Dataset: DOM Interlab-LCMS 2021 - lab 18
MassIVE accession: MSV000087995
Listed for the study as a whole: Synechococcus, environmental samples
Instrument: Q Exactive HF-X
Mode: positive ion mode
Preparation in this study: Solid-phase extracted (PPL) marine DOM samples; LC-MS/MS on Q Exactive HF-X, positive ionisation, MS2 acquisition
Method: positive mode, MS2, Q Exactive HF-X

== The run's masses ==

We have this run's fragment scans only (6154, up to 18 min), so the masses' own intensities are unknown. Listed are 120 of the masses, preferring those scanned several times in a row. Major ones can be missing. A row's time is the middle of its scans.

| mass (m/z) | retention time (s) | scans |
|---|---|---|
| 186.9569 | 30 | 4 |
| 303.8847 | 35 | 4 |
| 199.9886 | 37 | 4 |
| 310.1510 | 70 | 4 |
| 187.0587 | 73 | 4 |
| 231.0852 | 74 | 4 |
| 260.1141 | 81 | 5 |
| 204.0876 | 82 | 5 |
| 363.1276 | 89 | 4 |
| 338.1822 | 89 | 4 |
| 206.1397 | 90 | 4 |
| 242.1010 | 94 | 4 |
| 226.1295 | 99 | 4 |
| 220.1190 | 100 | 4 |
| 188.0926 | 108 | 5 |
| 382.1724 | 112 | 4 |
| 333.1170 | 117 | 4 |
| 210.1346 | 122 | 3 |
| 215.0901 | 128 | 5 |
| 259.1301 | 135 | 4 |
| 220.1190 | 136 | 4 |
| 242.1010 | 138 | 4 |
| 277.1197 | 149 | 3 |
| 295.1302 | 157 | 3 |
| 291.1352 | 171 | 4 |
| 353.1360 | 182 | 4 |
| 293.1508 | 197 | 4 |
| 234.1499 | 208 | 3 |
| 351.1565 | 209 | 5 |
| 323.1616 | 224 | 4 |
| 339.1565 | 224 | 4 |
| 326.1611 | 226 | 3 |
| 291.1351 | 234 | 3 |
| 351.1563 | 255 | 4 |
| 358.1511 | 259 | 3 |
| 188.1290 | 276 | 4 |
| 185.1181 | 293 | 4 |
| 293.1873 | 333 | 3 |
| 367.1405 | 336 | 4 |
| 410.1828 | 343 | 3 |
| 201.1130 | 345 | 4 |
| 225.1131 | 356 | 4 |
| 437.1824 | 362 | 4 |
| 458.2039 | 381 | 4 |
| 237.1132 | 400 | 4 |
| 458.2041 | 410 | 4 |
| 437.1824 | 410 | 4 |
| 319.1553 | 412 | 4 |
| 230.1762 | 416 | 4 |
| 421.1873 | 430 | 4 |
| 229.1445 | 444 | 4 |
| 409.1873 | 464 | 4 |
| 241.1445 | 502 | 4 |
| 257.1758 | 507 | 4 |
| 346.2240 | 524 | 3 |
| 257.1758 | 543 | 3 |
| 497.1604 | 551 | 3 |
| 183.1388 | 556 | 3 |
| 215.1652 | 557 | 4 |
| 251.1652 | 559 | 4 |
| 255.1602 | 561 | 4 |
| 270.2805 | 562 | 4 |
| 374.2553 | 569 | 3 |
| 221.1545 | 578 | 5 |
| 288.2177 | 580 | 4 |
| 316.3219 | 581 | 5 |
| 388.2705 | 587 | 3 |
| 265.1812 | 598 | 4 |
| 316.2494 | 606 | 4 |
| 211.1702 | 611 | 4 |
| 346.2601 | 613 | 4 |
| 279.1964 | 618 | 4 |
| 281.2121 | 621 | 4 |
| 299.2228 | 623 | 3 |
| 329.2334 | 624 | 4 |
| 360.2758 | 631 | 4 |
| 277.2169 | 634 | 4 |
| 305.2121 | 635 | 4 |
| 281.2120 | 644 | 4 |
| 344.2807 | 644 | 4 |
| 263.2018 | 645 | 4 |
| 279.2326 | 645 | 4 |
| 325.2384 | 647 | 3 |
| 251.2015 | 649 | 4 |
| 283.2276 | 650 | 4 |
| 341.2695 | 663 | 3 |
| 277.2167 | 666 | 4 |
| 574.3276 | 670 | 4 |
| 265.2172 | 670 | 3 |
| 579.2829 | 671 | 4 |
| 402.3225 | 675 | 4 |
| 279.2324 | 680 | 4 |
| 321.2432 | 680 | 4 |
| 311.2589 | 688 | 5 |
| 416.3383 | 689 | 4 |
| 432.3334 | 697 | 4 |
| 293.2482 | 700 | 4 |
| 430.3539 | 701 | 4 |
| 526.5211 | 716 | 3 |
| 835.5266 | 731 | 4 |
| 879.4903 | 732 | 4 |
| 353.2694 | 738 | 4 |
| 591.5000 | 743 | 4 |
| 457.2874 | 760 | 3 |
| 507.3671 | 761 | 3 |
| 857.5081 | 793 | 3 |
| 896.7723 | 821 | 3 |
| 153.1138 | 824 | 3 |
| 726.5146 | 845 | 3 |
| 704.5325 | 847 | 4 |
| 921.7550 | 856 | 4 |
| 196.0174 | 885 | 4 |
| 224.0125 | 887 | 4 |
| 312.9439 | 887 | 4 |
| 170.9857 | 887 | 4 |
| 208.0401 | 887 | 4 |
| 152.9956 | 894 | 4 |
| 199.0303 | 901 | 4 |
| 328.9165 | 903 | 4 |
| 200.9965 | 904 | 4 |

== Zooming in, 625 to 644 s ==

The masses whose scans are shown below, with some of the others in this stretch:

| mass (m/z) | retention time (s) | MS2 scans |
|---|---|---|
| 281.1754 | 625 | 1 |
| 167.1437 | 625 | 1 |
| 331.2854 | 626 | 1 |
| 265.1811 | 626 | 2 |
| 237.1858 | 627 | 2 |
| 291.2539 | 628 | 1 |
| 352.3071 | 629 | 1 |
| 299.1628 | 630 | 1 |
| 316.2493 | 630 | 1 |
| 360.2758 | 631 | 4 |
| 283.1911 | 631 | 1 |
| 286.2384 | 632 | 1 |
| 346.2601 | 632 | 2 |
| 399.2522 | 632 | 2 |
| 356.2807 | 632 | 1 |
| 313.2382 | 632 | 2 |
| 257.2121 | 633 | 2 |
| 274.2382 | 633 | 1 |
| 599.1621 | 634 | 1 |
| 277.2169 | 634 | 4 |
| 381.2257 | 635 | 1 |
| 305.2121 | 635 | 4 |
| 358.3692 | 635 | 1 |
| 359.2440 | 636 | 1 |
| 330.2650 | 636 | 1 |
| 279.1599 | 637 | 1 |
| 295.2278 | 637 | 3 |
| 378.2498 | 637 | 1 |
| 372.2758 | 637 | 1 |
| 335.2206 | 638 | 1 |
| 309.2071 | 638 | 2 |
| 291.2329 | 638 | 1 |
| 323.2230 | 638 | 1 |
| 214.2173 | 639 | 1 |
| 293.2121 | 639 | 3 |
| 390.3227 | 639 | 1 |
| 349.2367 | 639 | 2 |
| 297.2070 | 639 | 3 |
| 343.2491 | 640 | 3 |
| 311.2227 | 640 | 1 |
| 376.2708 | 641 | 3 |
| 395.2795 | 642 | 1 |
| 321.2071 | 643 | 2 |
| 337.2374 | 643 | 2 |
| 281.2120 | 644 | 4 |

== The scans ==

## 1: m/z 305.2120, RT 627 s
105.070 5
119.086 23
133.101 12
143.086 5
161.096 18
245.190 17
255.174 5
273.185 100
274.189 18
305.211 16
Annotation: Composition C19H29O3+; not identified further.
Peak formulas, by exact mass:
  105.070 C8H9+
  119.086 C9H11+
  133.101 C10H13+
  143.086 C11H11+
  161.096 C11H13O+
  245.190 C17H25O+
  255.174 C18H23O+
  273.185 C18H25O2+
  305.211 C19H29O3+ (precursor)
Structure candidates for C19H28O3 [M+H]+, most likely first:
  CCC=CC=C1C(=O)C=CC1CCCCCCCC(=O)OC 0.24
  other 0.76

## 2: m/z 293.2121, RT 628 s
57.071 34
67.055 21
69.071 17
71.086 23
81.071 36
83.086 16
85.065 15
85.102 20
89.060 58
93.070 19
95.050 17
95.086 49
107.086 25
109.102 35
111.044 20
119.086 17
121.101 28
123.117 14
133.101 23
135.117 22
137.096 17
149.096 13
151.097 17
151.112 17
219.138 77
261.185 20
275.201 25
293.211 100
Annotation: Composition C18H29O3+; not identified further.
Peak formulas, by exact mass:
  57.071 C4H9+
  67.055 C5H7+
  69.071 C5H9+
  71.086 C5H11+
  81.071 C6H9+
  83.086 C6H11+
  85.065 C5H9O+
  85.102 C6H13+
  93.070 C7H9+
  95.050 C6H7O+
  95.086 C7H11+
  107.086 C8H11+
  109.102 C8H13+
  111.044 C6H7O2+
  119.086 C9H11+
  123.117 C9H15+
  133.101 C10H13+
  135.117 C10H15+
  137.096 C9H13O+
  149.096 C10H13O+
  151.112 C10H15O+
  219.138 C14H19O2+
  261.185 C17H25O2+
  275.201 C18H27O2+
  293.211 C18H29O3+ (precursor)

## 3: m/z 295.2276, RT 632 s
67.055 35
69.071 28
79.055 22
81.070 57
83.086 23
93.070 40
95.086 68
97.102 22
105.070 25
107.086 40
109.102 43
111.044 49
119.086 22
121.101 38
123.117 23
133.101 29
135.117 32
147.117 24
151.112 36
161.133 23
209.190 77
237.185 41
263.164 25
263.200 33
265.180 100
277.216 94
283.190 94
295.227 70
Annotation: Composition C18H31O3+; not identified further.
Peak formulas, by exact mass:
  67.055 C5H7+
  69.071 C5H9+
  79.055 C6H7+
  81.070 C6H9+
  83.086 C6H11+
  93.070 C7H9+
  95.086 C7H11+
  97.102 C7H13+
  105.070 C8H9+
  107.086 C8H11+
  109.102 C8H13+
  111.044 C6H7O2+
  119.086 C9H11+
  123.117 C9H15+
  133.101 C10H13+
  135.117 C10H15+
  147.117 C11H15+
  151.112 C10H15O+
  161.133 C12H17+
  209.190 C14H25O+
  237.185 C15H25O2+
  263.200 C17H27O2+
  265.180 C16H25O3+
  277.216 C18H29O2+
  295.227 C18H31O3+ (precursor)

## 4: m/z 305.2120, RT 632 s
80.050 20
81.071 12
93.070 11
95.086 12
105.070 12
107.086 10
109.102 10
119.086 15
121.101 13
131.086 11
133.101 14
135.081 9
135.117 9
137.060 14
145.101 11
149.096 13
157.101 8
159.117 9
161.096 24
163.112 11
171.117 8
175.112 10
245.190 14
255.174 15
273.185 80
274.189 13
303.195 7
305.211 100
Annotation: Composition C19H29O3+; not identified further.
Peak formulas, by exact mass:
  81.071 C6H9+
  93.070 C7H9+
  95.086 C7H11+
  105.070 C8H9+
  107.086 C8H11+
  109.102 C8H13+
  119.086 C9H11+
  131.086 C10H11+
  133.101 C10H13+
  135.081 C9H11O+
  135.117 C10H15+
  137.060 C8H9O2+
  145.101 C11H13+
  149.096 C10H13O+
  157.101 C12H13+
  159.117 C12H15+
  161.096 C11H13O+
  163.112 C11H15O+
  171.117 C13H15+
  175.112 C12H15O+
  245.190 C17H25O+
  255.174 C18H23O+
  273.185 C18H25O2+
  305.211 C19H29O3+ (precursor)

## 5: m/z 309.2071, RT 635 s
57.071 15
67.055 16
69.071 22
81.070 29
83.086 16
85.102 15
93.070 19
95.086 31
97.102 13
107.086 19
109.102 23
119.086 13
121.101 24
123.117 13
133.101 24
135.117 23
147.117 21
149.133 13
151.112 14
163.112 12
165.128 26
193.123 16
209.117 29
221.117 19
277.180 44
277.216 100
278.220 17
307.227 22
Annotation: Composition C18H29O4+; not identified further.
Peak formulas, by exact mass:
  57.071 C4H9+
  67.055 C5H7+
  69.071 C5H9+
  81.070 C6H9+
  83.086 C6H11+
  85.102 C6H13+
  93.070 C7H9+
  95.086 C7H11+
  97.102 C7H13+
  107.086 C8H11+
  109.102 C8H13+
  119.086 C9H11+
  123.117 C9H15+
  133.101 C10H13+
  135.117 C10H15+
  147.117 C11H15+
  149.133 C11H17+
  151.112 C10H15O+
  163.112 C11H15O+
  165.128 C11H17O+
  193.123 C12H17O2+
  209.117 C12H17O3+
  221.117 C13H17O3+
  277.180 C17H25O3+

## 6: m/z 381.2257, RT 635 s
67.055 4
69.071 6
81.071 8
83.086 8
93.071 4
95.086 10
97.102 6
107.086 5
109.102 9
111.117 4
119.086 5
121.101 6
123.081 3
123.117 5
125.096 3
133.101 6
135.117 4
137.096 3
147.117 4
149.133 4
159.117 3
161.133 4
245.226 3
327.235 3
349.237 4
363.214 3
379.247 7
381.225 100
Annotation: Composition C19H34NaO6+; not identified further. Another ion of the same compound would help confirm this.
Peak formulas, by exact mass:
  67.055 C5H7+
  69.071 C5H9+
  81.071 C6H9+
  83.086 C6H11+
  93.071 C7H9+
  95.086 C7H11+
  97.102 C7H13+
  107.086 C8H11+
  109.102 C8H13+
  111.117 C8H15+
  119.086 C9H11+
  123.081 C8H11O+
  123.117 C9H15+
  125.096 C8H13O+
  133.101 C10H13+
  135.117 C10H15+
  137.096 C9H13O+
  147.117 C11H15+
  149.133 C11H17+
  159.117 C12H15+
  161.133 C12H17+
  245.226 C18H29+
  363.214 C19H32NaO5+
  381.225 C19H34NaO6+ (precursor)

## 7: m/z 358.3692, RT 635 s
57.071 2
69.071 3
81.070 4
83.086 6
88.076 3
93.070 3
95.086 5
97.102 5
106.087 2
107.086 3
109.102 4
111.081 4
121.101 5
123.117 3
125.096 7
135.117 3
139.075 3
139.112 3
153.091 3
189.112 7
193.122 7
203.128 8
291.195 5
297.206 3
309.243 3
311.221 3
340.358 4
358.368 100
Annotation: Tentative composition C22H48NO2+. This spectrum alone may not be enough to confirm it.
Peak formulas, by exact mass:
  57.071 C4H9+
  69.071 C5H9+
  81.070 C6H9+
  83.086 C6H11+
  93.070 C7H9+
  95.086 C7H11+
  97.102 C7H13+
  107.086 C8H11+
  109.102 C8H13+
  111.081 C7H11O+
  123.117 C9H15+
  125.096 C8H13O+
  135.117 C10H15+
  139.112 C9H15O+
  340.358 C22H46NO+
  358.368 C22H48NO2+ (precursor)

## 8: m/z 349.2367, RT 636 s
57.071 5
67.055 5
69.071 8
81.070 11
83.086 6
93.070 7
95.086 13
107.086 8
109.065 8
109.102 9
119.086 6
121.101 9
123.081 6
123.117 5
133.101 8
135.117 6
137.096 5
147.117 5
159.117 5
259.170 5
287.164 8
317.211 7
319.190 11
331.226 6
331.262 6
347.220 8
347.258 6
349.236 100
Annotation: Tentative composition C19H34NaO4+. This scan alone may not settle the call.
Peak formulas, by exact mass:
  57.071 C4H9+
  67.055 C5H7+
  69.071 C5H9+
  81.070 C6H9+
  83.086 C6H11+
  93.070 C7H9+
  95.086 C7H11+
  107.086 C8H11+
  109.065 C7H9O+
  109.102 C8H13+
  119.086 C9H11+
  123.081 C8H11O+
  123.117 C9H15+
  133.101 C10H13+
  135.117 C10H15+
  137.096 C9H13O+
  147.117 C11H15+
  159.117 C12H15+
  317.211 C18H30NaO3+
  319.190 C17H28NaO4+
  331.226 C19H32NaO3+
  349.236 C19H34NaO4+ (precursor)

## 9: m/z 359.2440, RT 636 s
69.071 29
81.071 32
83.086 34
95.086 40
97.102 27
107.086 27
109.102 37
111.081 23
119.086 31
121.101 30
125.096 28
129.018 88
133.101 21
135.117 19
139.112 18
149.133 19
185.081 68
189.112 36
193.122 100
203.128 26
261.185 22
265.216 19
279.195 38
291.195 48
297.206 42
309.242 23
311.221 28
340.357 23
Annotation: Tentative composition C19H35O6+.
Peak formulas, by exact mass:
  69.071 C5H9+
  81.071 C6H9+
  83.086 C6H11+
  95.086 C7H11+
  97.102 C7H13+
  107.086 C8H11+
  109.102 C8H13+
  111.081 C7H11O+
  119.086 C9H11+
  125.096 C8H13O+
  129.018 C5H5O4+
  133.101 C10H13+
  135.117 C10H15+
  139.112 C9H15O+
  149.133 C11H17+
  185.081 C9H13O4+
  189.112 C9H17O4+
  193.122 C12H17O2+
  203.128 C10H19O4+
  261.185 C17H25O2+
  265.216 C17H29O2+
  279.195 C17H27O3+
  291.195 C18H27O3+
  297.206 C17H29O4+
  311.221 C18H31O4+

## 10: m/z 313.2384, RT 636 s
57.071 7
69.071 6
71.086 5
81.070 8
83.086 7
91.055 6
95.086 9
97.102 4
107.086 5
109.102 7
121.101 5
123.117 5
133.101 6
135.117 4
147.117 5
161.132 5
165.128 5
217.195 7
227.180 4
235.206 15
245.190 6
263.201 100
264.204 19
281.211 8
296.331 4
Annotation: A weak lead: FA 17:2;O2 methyl ester, C18H32O4, [M+H]+.
Peak formulas, by exact mass:
  57.071 C4H9+
  69.071 C5H9+
  71.086 C5H11+
  81.070 C6H9+
  83.086 C6H11+
  91.055 C7H7+
  95.086 C7H11+
  97.102 C7H13+
  107.086 C8H11+
  109.102 C8H13+
  123.117 C9H15+
  133.101 C10H13+
  135.117 C10H15+
  147.117 C11H15+
  161.132 C12H17+
  165.128 C11H17O+
  217.195 C16H25+
  227.180 C17H23+
  235.206 C16H27O+
  245.190 C17H25O+
  263.201 C17H27O2+
  281.211 C17H29O3+

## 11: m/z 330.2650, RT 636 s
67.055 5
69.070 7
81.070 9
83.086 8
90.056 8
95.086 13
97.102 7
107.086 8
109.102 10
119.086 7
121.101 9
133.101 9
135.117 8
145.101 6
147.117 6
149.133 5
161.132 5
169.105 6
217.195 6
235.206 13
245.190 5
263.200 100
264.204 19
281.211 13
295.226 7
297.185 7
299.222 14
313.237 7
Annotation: Elutes with scan 10, and the two masses fit one molecule, C18H32O4, as [M+H]+ there and [M+NH4]+ here. The ion is then C18H36NO4+.
Peak formulas, by exact mass:
  67.055 C5H7+
  69.070 C5H9+
  81.070 C6H9+
  83.086 C6H11+
  95.086 C7H11+
  97.102 C7H13+
  107.086 C8H11+
  109.102 C8H13+
  119.086 C9H11+
  133.101 C10H13+
  135.117 C10H15+
  145.101 C11H13+
  147.117 C11H15+
  149.133 C11H17+
  161.132 C12H17+
  217.195 C16H25+
  235.206 C16H27O+
  245.190 C17H25O+
  263.200 C17H27O2+
  281.211 C17H29O3+
  295.226 C18H31O3+
  299.222 C17H31O4+
  313.237 C18H33O4+

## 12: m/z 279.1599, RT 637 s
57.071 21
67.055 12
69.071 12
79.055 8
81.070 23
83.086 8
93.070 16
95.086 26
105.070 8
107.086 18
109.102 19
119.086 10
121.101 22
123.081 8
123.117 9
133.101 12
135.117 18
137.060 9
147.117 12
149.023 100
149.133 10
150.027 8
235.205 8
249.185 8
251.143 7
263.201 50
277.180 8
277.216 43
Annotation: Likely formula C16H22O4 ([M+H]+, ion C16H23O4+).
Peak formulas, by exact mass:
  57.071 C4H9+
  67.055 C5H7+
  69.071 C5H9+
  79.055 C6H7+
  81.070 C6H9+
  83.086 C6H11+
  93.070 C7H9+
  95.086 C7H11+
  105.070 C8H9+
  107.086 C8H11+
  109.102 C8H13+
  119.086 C9H11+
  123.081 C8H11O+
  123.117 C9H15+
  133.101 C10H13+
  135.117 C10H15+
  137.060 C8H9O2+
  147.117 C11H15+
  149.023 C8H5O3+
  149.133 C11H17+

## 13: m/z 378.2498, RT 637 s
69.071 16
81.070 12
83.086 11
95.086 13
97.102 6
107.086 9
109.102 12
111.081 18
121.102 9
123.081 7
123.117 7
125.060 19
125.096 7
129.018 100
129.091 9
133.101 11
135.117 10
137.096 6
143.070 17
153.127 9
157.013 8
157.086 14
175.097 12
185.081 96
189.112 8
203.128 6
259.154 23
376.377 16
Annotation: [M+NH4]+ of C18H32O7, probably Tributyl citrate, CCCCOC(=O)CC(O)(CC(=O)OCCCC)C(=O)OCCCC.
Peak formulas, by exact mass:
  69.071 C5H9+
  81.070 C6H9+
  83.086 C6H11+
  95.086 C7H11+
  97.102 C7H13+
  107.086 C8H11+
  109.102 C8H13+
  111.081 C7H11O+
  123.081 C8H11O+
  123.117 C9H15+
  125.060 C7H9O2+
  125.096 C8H13O+
  129.018 C5H5O4+
  129.091 C7H13O2+
  133.101 C10H13+
  135.117 C10H15+
  137.096 C9H13O+
  143.070 C7H11O3+
  153.127 C10H17O+
  157.013 C6H5O5+
  157.086 C8H13O3+
  175.097 C8H15O4+
  185.081 C9H13O4+
  189.112 C9H17O4+
  203.128 C10H19O4+
  259.154 C13H23O5+
Structure candidates for C18H32O7 [M+NH4]+, most likely first:
  Tributyl citrate, CCCCOC(=O)CC(O)(CC(=O)OCCCC)C(=O)OCCCC 0.78
  tris(2-methylpropyl) 2-hydroxypropane-1,2,3-tricarboxylate, CC(C)COC(=O)CC(O)(CC(=O)OCC(C)C)C(=O)OCC(C)C 0.06
  2-(2-dodecoxy-2-oxoethyl)-2-hydroxybutanedioic acid, CCCCCCCCCCCCOC(=O)CC(O)(CC(=O)O)C(=O)O 0.04
  other 0.12

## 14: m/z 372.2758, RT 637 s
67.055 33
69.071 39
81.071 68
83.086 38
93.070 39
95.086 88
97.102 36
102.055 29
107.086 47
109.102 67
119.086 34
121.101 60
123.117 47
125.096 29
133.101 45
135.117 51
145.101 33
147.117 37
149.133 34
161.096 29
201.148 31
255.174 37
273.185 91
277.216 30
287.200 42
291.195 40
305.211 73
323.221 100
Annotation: Composition C20H38NO5+; not identified further.
Peak formulas, by exact mass:
  67.055 C5H7+
  69.071 C5H9+
  81.071 C6H9+
  83.086 C6H11+
  93.070 C7H9+
  95.086 C7H11+
  97.102 C7H13+
  107.086 C8H11+
  109.102 C8H13+
  119.086 C9H11+
  123.117 C9H15+
  125.096 C8H13O+
  133.101 C10H13+
  135.117 C10H15+
  145.101 C11H13+
  147.117 C11H15+
  149.133 C11H17+
  161.096 C11H13O+
  201.148 C11H21O3+
  255.174 C18H23O+
  273.185 C18H25O2+
  277.216 C18H29O2+
  287.200 C19H27O2+
  291.195 C18H27O3+
  305.211 C19H29O3+
  323.221 C19H31O4+

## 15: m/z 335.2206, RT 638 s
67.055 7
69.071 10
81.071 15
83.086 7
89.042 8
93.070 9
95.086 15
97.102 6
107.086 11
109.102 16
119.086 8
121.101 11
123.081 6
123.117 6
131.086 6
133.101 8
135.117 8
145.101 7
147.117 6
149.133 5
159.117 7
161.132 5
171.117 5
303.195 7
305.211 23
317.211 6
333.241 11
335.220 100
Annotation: Tentative composition C18H32NaO4+.
Peak formulas, by exact mass:
  67.055 C5H7+
  69.071 C5H9+
  81.071 C6H9+
  83.086 C6H11+
  93.070 C7H9+
  95.086 C7H11+
  97.102 C7H13+
  107.086 C8H11+
  109.102 C8H13+
  119.086 C9H11+
  123.081 C8H11O+
  123.117 C9H15+
  131.086 C10H11+
  133.101 C10H13+
  135.117 C10H15+
  145.101 C11H13+
  147.117 C11H15+
  149.133 C11H17+
  159.117 C12H15+
  161.132 C12H17+
  171.117 C13H15+
  303.195 C17H28NaO3+
  305.211 C17H30NaO3+
  317.211 C18H30NaO3+
  335.220 C18H32NaO4+ (precursor)

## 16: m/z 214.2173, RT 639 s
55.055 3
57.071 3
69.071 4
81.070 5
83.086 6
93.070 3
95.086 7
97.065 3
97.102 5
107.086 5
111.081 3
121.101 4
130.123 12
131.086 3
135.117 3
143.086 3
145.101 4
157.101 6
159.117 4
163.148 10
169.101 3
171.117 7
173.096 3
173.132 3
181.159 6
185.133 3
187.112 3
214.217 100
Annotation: Tentative composition C13H28NO+.

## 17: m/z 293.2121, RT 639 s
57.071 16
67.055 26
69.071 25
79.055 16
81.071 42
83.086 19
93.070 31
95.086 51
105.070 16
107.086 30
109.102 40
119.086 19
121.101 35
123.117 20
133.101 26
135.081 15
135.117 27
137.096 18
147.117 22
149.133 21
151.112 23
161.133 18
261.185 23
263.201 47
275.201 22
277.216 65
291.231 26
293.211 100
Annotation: Composition C18H29O3+; not identified further. This scan alone may not settle the call.
Peak formulas, by exact mass:
  57.071 C4H9+
  67.055 C5H7+
  69.071 C5H9+
  79.055 C6H7+
  81.071 C6H9+
  83.086 C6H11+
  93.070 C7H9+
  95.086 C7H11+
  105.070 C8H9+
  107.086 C8H11+
  109.102 C8H13+
  119.086 C9H11+
  123.117 C9H15+
  133.101 C10H13+
  135.081 C9H11O+
  135.117 C10H15+
  137.096 C9H13O+
  147.117 C11H15+
  149.133 C11H17+
  151.112 C10H15O+
  161.133 C12H17+
  261.185 C17H25O2+
  263.201 C17H27O2+
  275.201 C18H27O2+
  293.211 C18H29O3+ (precursor)

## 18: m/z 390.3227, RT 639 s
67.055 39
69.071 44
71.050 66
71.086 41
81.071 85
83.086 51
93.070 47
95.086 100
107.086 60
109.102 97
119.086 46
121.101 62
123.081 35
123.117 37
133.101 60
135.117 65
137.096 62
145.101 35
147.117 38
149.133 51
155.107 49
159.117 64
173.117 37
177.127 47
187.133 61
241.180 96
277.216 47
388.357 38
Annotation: Likely formula C21H40O5 ([M+NH4]+, ion C21H44NO5+). This scan alone may not settle the call.
Peak formulas, by exact mass:
  67.055 C5H7+
  69.071 C5H9+
  71.050 C4H7O+
  71.086 C5H11+
  81.071 C6H9+
  83.086 C6H11+
  93.070 C7H9+
  95.086 C7H11+
  107.086 C8H11+
  109.102 C8H13+
  119.086 C9H11+
  123.081 C8H11O+
  123.117 C9H15+
  133.101 C10H13+
  135.117 C10H15+
  137.096 C9H13O+
  145.101 C11H13+
  147.117 C11H15+
  149.133 C11H17+
  155.107 C9H15O2+
  159.117 C12H15+
  173.117 C9H17O3+
  177.127 C12H17O+
  187.133 C10H19O3+
  277.216 C18H29O2+

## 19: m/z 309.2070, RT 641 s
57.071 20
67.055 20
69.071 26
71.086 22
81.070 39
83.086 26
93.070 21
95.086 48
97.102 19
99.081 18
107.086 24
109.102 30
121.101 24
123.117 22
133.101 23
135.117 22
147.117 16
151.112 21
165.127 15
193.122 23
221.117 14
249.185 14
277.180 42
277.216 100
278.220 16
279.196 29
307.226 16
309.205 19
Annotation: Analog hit: FA 18:3;O | [M+H]+ | delta +13.9793 | +O -H2. That gives C18H28O4 ([M+H]+). The scaffold is a hypothesis.
Peak formulas, by exact mass:
  57.071 C4H9+
  67.055 C5H7+
  69.071 C5H9+
  71.086 C5H11+
  81.070 C6H9+
  83.086 C6H11+
  93.070 C7H9+
  95.086 C7H11+
  97.102 C7H13+
  99.081 C6H11O+
  107.086 C8H11+
  109.102 C8H13+
  123.117 C9H15+
  133.101 C10H13+
  135.117 C10H15+
  147.117 C11H15+
  151.112 C10H15O+
  165.127 C11H17O+
  193.122 C12H17O2+
  309.205 C18H29O4+ (precursor)

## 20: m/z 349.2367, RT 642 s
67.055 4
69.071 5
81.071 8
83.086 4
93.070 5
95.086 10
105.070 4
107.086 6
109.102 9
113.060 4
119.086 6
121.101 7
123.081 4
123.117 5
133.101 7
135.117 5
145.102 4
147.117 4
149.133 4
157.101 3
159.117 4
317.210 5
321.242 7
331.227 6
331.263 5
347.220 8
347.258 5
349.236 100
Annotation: Tentative composition C19H34NaO4+.
Peak formulas, by exact mass:
  67.055 C5H7+
  69.071 C5H9+
  81.071 C6H9+
  83.086 C6H11+
  93.070 C7H9+
  95.086 C7H11+
  105.070 C8H9+
  107.086 C8H11+
  109.102 C8H13+
  113.060 C6H9O2+
  119.086 C9H11+
  123.081 C8H11O+
  123.117 C9H15+
  133.101 C10H13+
  135.117 C10H15+
  145.102 C11H13+
  147.117 C11H15+
  149.133 C11H17+
  157.101 C12H13+
  159.117 C12H15+
  317.210 C18H30NaO3+
  321.242 C18H34NaO3+
  331.227 C19H32NaO3+
  349.236 C19H34NaO4+ (precursor)

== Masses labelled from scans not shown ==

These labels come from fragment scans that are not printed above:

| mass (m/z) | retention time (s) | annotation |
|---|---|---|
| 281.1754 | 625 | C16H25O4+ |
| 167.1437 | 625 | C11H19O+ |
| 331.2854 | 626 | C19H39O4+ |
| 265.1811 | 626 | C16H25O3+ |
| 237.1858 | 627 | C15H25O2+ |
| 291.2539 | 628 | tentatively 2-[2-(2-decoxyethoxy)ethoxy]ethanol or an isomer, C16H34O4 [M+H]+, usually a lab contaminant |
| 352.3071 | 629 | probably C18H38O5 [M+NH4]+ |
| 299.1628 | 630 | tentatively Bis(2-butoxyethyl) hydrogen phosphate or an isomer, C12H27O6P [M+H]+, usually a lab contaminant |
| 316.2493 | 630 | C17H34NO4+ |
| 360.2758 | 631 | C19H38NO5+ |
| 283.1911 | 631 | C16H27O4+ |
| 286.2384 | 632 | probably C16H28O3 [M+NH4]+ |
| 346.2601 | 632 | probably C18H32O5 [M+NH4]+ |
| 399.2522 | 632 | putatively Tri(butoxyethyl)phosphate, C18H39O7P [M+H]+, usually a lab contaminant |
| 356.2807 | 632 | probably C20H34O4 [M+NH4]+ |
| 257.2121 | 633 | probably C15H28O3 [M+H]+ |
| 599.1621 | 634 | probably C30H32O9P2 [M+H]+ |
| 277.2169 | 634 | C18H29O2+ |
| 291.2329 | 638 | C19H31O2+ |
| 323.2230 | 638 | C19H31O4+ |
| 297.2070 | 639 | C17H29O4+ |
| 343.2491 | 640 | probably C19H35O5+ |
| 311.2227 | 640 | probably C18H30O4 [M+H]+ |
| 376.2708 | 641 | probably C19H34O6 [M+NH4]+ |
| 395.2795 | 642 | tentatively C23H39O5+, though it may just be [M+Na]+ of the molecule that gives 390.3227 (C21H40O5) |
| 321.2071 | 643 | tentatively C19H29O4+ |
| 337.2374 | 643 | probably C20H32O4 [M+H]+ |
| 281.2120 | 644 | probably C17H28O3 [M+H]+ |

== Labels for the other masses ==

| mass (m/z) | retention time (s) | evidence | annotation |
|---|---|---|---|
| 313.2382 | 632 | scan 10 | tentatively FA 17:2;O2 methyl ester, C18H32O4 [M+H]+ |
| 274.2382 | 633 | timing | probably [M+NH4]+ of the molecule that gives 257.2121 (C15H28O3) |
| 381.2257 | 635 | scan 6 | probably C19H34NaO6+ |
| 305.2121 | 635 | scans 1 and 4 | C19H29O3+ |
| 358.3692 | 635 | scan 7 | tentatively C22H48NO2+ |
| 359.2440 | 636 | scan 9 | tentatively C19H35O6+ |
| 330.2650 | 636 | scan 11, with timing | probably [M+NH4]+ of the molecule that gives 313.2382 (tentatively FA 17:2;O2 methyl ester) |
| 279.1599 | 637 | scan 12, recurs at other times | probably C16H22O4 [M+H]+ (perhaps background, or a peak's tail) |
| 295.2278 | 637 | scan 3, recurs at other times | C18H31O3+ (perhaps background, or a peak's tail) |
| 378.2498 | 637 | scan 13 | likely Tributyl citrate, C18H32O7 [M+NH4]+, usually a lab contaminant |
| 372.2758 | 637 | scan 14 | C20H38NO5+ |
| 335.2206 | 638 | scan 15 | tentatively C18H32NaO4+ |
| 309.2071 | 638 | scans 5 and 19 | probably C18H28O4 [M+H]+ |
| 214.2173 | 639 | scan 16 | tentatively C13H28NO+ |
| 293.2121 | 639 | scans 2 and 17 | C18H29O3+ |
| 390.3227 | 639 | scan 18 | probably C21H40O5 [M+NH4]+ |
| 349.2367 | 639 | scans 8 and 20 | tentatively C19H34NaO4+ |

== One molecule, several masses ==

- At 632 s, 2 masses probably come from one molecule, tentatively FA 17:2;O2 methyl ester (C18H32O4): 313.2382 [M+H]+ and 330.2650 [M+NH4]+.
- At 633 s, 2 masses probably come from one molecule, C15H28O3: 257.2121 [M+H]+ and 274.2382 [M+NH4]+.